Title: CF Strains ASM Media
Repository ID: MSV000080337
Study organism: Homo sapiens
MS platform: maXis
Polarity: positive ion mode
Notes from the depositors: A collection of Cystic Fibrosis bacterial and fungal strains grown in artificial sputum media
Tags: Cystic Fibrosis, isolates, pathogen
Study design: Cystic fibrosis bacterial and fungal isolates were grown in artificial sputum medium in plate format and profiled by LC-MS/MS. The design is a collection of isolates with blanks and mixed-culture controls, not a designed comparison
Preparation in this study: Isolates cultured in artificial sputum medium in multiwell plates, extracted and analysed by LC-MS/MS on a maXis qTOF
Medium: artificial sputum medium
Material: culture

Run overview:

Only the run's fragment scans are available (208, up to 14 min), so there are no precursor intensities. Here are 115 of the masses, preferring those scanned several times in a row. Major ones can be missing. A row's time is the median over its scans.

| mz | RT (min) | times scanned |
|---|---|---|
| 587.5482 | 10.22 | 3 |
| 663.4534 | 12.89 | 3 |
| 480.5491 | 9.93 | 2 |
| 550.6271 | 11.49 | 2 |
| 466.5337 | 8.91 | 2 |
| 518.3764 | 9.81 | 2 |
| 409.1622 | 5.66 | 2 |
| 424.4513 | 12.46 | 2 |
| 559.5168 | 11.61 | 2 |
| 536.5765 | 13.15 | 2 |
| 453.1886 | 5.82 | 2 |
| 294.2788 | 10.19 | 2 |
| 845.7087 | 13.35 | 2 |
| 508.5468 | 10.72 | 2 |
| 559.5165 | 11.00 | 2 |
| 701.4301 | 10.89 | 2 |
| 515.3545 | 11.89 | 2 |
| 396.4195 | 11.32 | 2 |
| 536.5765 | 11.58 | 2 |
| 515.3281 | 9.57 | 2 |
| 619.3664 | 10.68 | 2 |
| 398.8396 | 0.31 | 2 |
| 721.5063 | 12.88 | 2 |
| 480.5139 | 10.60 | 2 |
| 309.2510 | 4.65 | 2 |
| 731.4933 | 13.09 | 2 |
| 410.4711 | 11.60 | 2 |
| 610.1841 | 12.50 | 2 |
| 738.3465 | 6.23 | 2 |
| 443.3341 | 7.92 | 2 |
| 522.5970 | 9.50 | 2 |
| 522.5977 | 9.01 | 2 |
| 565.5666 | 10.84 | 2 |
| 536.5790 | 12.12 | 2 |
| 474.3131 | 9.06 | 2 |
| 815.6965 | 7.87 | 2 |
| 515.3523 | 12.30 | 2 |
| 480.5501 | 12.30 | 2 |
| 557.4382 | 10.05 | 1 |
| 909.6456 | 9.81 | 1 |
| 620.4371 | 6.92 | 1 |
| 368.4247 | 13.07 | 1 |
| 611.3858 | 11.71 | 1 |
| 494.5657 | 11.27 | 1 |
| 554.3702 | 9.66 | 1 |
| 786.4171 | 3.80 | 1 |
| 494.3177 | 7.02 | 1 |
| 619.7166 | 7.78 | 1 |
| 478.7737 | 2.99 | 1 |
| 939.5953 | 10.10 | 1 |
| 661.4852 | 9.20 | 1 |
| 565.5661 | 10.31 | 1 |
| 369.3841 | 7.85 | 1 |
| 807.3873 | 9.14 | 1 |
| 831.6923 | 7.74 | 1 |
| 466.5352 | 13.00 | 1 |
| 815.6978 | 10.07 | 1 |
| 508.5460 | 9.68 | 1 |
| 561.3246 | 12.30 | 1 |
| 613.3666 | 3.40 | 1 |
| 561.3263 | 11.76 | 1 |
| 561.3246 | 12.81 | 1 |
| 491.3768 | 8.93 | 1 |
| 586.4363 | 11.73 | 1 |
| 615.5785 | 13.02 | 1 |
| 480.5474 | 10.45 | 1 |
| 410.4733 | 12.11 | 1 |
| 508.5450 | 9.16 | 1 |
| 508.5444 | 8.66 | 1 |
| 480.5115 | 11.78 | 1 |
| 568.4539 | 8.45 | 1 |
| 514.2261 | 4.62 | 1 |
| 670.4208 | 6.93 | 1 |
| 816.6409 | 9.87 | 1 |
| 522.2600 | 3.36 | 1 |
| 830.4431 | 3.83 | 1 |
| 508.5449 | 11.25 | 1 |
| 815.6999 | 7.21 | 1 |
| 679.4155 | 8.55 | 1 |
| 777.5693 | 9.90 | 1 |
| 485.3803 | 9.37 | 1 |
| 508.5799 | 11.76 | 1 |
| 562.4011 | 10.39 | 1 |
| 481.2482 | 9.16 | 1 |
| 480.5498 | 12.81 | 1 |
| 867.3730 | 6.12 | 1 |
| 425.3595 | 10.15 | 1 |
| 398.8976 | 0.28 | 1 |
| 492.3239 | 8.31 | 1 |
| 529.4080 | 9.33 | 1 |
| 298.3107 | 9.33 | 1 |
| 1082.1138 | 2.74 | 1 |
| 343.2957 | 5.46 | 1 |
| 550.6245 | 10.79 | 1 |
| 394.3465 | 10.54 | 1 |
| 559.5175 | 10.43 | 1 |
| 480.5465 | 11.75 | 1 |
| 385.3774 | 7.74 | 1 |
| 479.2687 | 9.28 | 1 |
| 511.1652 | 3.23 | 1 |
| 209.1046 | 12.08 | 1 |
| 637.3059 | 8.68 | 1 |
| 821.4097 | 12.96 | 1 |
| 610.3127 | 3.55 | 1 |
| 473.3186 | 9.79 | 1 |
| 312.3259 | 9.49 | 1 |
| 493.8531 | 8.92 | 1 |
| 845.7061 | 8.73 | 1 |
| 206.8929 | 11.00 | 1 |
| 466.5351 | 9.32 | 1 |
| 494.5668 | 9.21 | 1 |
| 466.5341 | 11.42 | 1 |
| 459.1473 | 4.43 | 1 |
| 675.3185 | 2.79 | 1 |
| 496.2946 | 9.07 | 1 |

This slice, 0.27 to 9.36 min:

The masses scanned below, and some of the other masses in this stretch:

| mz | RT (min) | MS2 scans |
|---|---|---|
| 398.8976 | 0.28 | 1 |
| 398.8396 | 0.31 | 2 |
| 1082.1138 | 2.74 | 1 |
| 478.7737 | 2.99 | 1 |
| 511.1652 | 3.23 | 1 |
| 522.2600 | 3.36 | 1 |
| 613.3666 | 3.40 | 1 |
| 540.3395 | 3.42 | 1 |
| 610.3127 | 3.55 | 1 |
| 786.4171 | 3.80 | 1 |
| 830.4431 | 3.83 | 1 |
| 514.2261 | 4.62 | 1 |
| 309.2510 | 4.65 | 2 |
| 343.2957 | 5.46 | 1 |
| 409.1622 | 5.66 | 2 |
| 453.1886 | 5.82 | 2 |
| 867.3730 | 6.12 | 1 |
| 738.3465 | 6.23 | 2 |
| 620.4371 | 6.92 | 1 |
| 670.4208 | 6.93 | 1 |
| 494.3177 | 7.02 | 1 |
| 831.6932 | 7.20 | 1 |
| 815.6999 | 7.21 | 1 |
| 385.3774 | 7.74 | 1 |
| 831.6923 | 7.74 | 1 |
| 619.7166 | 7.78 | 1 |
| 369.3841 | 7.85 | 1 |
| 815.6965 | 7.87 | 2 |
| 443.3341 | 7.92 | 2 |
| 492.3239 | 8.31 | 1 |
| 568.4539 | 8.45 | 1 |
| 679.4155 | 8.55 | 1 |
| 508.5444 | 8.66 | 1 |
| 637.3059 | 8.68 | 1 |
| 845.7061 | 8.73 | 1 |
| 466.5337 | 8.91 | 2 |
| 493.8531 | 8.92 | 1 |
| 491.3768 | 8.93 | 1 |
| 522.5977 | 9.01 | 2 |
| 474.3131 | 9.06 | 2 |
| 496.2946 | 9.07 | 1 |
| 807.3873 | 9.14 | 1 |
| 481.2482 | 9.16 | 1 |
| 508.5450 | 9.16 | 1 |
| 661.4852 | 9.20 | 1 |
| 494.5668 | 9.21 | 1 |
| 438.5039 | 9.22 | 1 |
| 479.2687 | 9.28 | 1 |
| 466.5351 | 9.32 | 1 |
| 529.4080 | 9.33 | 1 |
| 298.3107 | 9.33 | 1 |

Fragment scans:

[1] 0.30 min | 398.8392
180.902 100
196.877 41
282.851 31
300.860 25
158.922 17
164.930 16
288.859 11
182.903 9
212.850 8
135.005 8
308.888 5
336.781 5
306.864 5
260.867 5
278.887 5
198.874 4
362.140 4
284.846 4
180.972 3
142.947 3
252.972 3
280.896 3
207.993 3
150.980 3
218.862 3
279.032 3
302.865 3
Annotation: Reads as inorganic or metal-containing ion. (p = 0.80)

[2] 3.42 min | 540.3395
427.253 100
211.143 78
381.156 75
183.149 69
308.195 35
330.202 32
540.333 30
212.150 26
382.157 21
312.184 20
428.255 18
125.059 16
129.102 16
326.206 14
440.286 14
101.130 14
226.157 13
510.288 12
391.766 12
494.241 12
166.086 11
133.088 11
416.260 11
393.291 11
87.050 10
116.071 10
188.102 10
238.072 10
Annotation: Tentative composition C26H46N5O7+. (p = 0.84).
Ranked candidates for C26H45N5O7 [M+H]+: CCC(C)C(N)C(=O)N1CCCC1C(=O)N1CCCC1C(=O)NC(CC(C)C)C(=O)NC(C(=O)O)C(C)O: 9% | CCC(C)C(N)C(=O)N1CCCC1C(=O)N1CCCC1C(=O)NC(C(=O)NC(C(=O)O)C(C)O)C(C)CC (in silico): 3% | not listed: 88%
Peak assignments: 116.071 = C5H10NO2+ | 125.059 = C7H9O2+ | 129.102 = C6H13N2O+ | 166.086 = C9H12NO2+ | 183.149 = C10H19N2O+ | 188.102 = C7H14N3O3+ | 211.143 = C11H19N2O2+ | 330.202 = C15H28N3O5+ | 427.253 = C20H35N4O6+ | 440.286 = C21H38N5O5+

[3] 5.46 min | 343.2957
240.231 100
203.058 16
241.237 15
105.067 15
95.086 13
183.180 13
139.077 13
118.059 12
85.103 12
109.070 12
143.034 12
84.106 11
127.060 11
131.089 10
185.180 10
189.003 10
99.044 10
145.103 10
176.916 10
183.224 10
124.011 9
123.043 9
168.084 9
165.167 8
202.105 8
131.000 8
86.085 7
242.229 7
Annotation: Ion formula C19H39N2O3+; adduct and structure open. Much of the strong signal is not assigned to this ion.

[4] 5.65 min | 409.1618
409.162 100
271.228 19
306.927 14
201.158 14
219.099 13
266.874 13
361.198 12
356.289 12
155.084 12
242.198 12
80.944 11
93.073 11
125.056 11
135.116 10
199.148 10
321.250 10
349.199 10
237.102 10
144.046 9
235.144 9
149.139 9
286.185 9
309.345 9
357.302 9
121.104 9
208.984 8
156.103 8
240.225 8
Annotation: Tentative composition C22H26NaO6+. A better scan would help confirm this.

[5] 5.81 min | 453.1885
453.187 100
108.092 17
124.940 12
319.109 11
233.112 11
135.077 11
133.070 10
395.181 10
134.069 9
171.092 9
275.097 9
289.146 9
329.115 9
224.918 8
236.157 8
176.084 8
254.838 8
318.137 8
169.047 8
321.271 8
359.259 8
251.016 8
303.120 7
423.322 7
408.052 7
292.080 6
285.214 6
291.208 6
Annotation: Tentative composition C24H30NaO7+.

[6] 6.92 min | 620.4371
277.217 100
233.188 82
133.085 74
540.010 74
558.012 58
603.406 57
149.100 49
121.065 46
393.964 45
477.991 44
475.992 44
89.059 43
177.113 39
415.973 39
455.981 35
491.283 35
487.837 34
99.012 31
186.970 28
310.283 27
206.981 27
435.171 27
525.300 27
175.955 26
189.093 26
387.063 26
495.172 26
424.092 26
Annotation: Tentative composition C32H62NO10+. Much of the strong signal is not assigned to this ion.

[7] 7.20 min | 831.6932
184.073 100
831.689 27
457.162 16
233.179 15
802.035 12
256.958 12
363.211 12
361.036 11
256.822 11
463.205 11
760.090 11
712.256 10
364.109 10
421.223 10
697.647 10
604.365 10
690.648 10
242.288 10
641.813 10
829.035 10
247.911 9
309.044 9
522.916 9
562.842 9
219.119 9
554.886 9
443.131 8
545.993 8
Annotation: Tentatively the lipid SM 42:0;O4 (C47H97N2O8P, [M+H-H2O]+).

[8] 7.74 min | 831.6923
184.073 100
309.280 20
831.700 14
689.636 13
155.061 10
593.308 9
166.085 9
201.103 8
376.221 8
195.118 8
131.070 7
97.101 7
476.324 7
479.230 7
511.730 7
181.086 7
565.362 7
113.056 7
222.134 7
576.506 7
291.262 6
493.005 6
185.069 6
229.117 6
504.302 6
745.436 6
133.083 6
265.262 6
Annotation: Tentatively the lipid SM 42:0;O4 (C47H97N2O8P, [M+H-H2O]+). A better scan would help confirm this. (p = 0.68).
Peak assignments: 97.101 = C7H13+ | 131.070 = C6H11O3+ | 166.085 = C9H12NO2+ | 181.086 = C10H13O3+ | 184.073 = C5H15NO4P+ | 185.069 = C4H14N2O4P+ | 195.118 = C15H15+ | 229.117 = C10H17N2O4+ | 265.262 = C17H33N2+ | 291.262 = C15H35N2O3+ | 309.280 = C20H37O2+ | 831.700 = C47H96N2O7P+ (precursor)

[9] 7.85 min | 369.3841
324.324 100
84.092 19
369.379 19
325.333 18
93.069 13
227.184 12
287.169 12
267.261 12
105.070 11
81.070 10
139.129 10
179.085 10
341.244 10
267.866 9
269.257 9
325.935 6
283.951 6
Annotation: C23H49N2O+; most likely C23H48N2O as [M+H]+. No structure assigned. (p = 0.81).
Ranked candidates for C23H48N2O [M+H]+: Stearamidopropyl dimethylamine, CCCCCCCCCCCCCCCCCC(=O)NCCCN(C)C: 39% | N-[3-(dimethylamino)propyl]-16-methylheptadecanamide, CC(C)CCCCCCCCCCCCCCC(=O)NCCCN(C)C: 19% | N-[1-(dimethylamino)propan-2-yl]octadecanamide, CCCCCCCCCCCCCCCCCC(=O)NC(C)CN(C)C: 4% | not listed: 38%
Peak assignments: 81.070 = C6H9+ | 93.069 = C7H9+ | 105.070 = C8H9+ | 269.257 = C16H33N2O+ | 324.324 = C21H42NO+

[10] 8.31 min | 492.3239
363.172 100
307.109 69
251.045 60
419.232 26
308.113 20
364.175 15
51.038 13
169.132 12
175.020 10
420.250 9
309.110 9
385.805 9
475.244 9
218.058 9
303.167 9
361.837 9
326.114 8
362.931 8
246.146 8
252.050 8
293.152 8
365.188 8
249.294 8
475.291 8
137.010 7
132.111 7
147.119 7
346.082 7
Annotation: Tentative composition C30H42N3O3+. A better scan would help confirm this. (p = 0.75).
Peak assignments: 169.132 = C9H17N2O+ | 218.058 = C15H8NO+ | 307.109 = C18H15N2O3+ | 363.172 = C22H23N2O3+ | 365.188 = C22H25N2O3+ | 419.232 = C26H31N2O3+ | 420.250 = C27H34NO3+

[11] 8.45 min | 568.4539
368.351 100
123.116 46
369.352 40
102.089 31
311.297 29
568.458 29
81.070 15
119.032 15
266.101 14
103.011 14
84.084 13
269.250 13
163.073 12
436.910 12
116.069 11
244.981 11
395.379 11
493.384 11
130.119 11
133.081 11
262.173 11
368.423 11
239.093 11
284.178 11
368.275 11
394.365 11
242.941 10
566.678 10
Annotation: Tentative composition C33H62NO6+. A better scan would help confirm this.

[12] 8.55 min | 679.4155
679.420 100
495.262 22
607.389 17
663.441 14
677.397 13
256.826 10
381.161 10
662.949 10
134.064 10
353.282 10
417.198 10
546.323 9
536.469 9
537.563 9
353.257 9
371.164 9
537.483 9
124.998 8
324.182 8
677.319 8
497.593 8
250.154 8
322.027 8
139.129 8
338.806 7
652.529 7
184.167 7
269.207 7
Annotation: Tentative composition C39H60NaO8+. Another ion of the same compound would help confirm this.

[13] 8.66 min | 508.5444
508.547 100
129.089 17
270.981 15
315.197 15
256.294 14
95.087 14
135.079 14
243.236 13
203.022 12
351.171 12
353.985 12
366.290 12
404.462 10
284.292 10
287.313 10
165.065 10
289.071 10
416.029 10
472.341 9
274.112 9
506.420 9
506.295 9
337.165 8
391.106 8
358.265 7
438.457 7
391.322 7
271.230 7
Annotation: Tentative composition C34H70NO+. A better scan would help confirm this. Much of the strong signal is not assigned to this ion.

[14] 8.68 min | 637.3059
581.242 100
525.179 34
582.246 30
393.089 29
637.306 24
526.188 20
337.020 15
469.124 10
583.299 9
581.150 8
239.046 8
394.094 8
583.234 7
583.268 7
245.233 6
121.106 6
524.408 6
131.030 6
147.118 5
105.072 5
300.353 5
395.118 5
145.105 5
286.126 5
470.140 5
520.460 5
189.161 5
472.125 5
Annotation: Precursor loses C4H8 to 581.242. Small ions: 147.118 C11H15+. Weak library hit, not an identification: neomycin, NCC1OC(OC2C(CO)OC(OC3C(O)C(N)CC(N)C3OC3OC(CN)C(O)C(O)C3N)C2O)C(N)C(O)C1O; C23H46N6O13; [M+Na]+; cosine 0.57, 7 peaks.

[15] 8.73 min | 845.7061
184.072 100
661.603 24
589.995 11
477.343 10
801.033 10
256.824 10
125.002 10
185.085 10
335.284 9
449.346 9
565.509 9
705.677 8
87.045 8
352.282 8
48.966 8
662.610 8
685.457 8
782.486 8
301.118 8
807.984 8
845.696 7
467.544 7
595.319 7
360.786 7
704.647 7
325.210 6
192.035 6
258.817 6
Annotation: Tentative composition C48H98N2O7P+. A better scan would help confirm this. (p = 0.75).
Peak assignments: 87.045 = C4H7O2+ | 184.072 = C5H15NO4P+ | 352.282 = C21H38NO3+ | 477.343 = C24H50N2O5P+ | 662.610 = C42H80NO4+

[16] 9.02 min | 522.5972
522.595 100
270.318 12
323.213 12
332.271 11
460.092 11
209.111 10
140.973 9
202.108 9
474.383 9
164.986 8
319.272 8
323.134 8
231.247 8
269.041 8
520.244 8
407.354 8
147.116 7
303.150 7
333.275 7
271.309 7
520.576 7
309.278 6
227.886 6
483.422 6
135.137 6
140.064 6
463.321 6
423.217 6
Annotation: Tentative composition C36H76N+.

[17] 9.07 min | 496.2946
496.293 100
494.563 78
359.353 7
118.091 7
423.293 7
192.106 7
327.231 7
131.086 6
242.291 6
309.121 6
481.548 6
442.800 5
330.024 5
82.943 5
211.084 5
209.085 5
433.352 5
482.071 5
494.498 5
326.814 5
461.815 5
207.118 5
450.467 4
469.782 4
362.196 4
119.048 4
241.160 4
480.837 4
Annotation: Tentative composition C28H44NNaO3P+. Another ion of the same compound would help confirm this.

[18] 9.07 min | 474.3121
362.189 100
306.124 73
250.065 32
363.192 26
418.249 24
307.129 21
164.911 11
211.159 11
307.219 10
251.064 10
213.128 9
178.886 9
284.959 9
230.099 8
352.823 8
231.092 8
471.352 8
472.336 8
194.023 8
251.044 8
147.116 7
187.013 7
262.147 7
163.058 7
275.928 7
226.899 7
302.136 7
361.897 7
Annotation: Tentative composition C30H40N3O2+. (p = 0.54).
Peak assignments: 147.116 = C11H15+ | 213.128 = C15H17O+ | 231.092 = C16H11N2+ | 306.124 = C18H16N3O2+ | 307.219 = C21H27N2+ | 362.189 = C22H24N3O2+ | 418.249 = C26H32N3O2+

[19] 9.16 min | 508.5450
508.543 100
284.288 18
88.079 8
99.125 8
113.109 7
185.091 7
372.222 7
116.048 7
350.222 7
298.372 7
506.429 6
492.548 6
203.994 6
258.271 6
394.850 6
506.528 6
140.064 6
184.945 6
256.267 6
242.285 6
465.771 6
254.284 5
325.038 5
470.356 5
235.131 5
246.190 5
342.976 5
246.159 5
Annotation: Tentative composition C34H70NO+. A better scan would help confirm this.

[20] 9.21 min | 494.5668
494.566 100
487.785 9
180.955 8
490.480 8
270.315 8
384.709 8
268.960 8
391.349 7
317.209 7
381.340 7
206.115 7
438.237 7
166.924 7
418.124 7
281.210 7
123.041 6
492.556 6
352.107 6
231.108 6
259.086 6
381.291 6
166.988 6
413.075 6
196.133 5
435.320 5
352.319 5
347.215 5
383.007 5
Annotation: Tentative composition C34H72N+. A better scan would help confirm this.

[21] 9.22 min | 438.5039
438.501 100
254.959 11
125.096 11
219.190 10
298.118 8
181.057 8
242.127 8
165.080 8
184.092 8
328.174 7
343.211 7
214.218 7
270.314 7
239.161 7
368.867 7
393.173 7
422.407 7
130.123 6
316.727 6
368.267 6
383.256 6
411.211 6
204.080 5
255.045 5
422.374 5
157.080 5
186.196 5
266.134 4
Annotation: Tentative composition C30H64N+. A better scan would help confirm this.

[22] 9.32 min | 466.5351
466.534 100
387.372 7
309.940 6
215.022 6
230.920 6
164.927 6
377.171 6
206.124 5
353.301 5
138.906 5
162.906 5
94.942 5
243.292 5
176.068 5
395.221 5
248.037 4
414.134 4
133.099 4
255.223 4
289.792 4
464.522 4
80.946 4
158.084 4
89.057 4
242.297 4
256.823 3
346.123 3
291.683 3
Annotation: Tentative composition C32H68N+.

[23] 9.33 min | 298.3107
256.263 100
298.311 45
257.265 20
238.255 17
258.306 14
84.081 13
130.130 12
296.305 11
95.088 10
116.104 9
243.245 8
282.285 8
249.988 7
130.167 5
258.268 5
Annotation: C19H40NO+; most likely C19H39NO as [M+H]+. No structure assigned. A better scan would help confirm this. (p = 0.72).
Peak assignments: 84.081 = C5H10N+ | 238.255 = C16H32N+ | 256.263 = C16H34NO+

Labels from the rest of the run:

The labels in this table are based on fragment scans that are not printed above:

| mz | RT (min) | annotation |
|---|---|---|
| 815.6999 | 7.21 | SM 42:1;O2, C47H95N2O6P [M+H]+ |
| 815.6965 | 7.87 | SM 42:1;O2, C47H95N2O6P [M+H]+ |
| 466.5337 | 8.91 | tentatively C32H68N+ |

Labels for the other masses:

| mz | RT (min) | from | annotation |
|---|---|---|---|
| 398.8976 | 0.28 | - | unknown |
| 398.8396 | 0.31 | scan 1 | probably an inorganic or metal-containing ion |
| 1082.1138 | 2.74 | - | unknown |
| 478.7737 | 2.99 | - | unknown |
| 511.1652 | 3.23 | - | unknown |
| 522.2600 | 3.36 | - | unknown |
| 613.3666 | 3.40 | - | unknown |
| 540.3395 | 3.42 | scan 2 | tentatively C26H46N5O7+ |
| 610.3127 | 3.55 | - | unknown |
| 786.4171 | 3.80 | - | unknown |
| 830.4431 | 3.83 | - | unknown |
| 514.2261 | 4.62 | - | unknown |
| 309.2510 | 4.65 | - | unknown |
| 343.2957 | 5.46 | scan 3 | probably C19H39N2O3+ (the spectrum may be mixed) |
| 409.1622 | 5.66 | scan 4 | tentatively C22H26NaO6+ |
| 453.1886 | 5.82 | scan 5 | tentatively C24H30NaO7+ |
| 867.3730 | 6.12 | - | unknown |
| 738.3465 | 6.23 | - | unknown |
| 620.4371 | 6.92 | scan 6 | tentatively C32H62NO10+ (the spectrum may be mixed) |
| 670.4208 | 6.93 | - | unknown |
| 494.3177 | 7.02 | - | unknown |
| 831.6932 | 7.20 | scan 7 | tentatively SM 42:0;O4, C47H97N2O8P [M+H-H2O]+ |
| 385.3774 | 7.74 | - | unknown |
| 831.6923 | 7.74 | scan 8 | tentatively SM 42:0;O4, C47H97N2O8P [M+H-H2O]+ |
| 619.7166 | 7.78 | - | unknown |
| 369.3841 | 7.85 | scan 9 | probably C23H48N2O [M+H]+ |
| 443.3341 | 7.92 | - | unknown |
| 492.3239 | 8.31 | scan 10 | tentatively C30H42N3O3+ |
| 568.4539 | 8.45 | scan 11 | tentatively C33H62NO6+ |
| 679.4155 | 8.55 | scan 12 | tentatively C39H60NaO8+ |
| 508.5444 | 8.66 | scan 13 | tentatively C34H70NO+ (the spectrum may be mixed) |
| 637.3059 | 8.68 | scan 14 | unknown |
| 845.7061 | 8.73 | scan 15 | tentatively C48H98N2O7P+ |
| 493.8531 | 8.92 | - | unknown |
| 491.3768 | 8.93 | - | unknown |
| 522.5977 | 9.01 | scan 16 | tentatively C36H76N+ |
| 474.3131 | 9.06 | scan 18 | tentatively C30H40N3O2+ |
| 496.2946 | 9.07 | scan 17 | tentatively C28H44NNaO3P+ |
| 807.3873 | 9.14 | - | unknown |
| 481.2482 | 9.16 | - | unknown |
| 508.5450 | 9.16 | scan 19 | tentatively C34H70NO+ |
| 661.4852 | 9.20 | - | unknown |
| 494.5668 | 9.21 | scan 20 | tentatively C34H72N+ |
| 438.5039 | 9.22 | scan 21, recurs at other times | tentatively C30H64N+ (perhaps background, or a peak's tail) |
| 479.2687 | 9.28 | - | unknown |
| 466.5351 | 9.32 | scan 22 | tentatively C32H68N+ |
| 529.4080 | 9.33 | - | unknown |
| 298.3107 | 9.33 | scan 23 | probably C19H39NO [M+H]+ |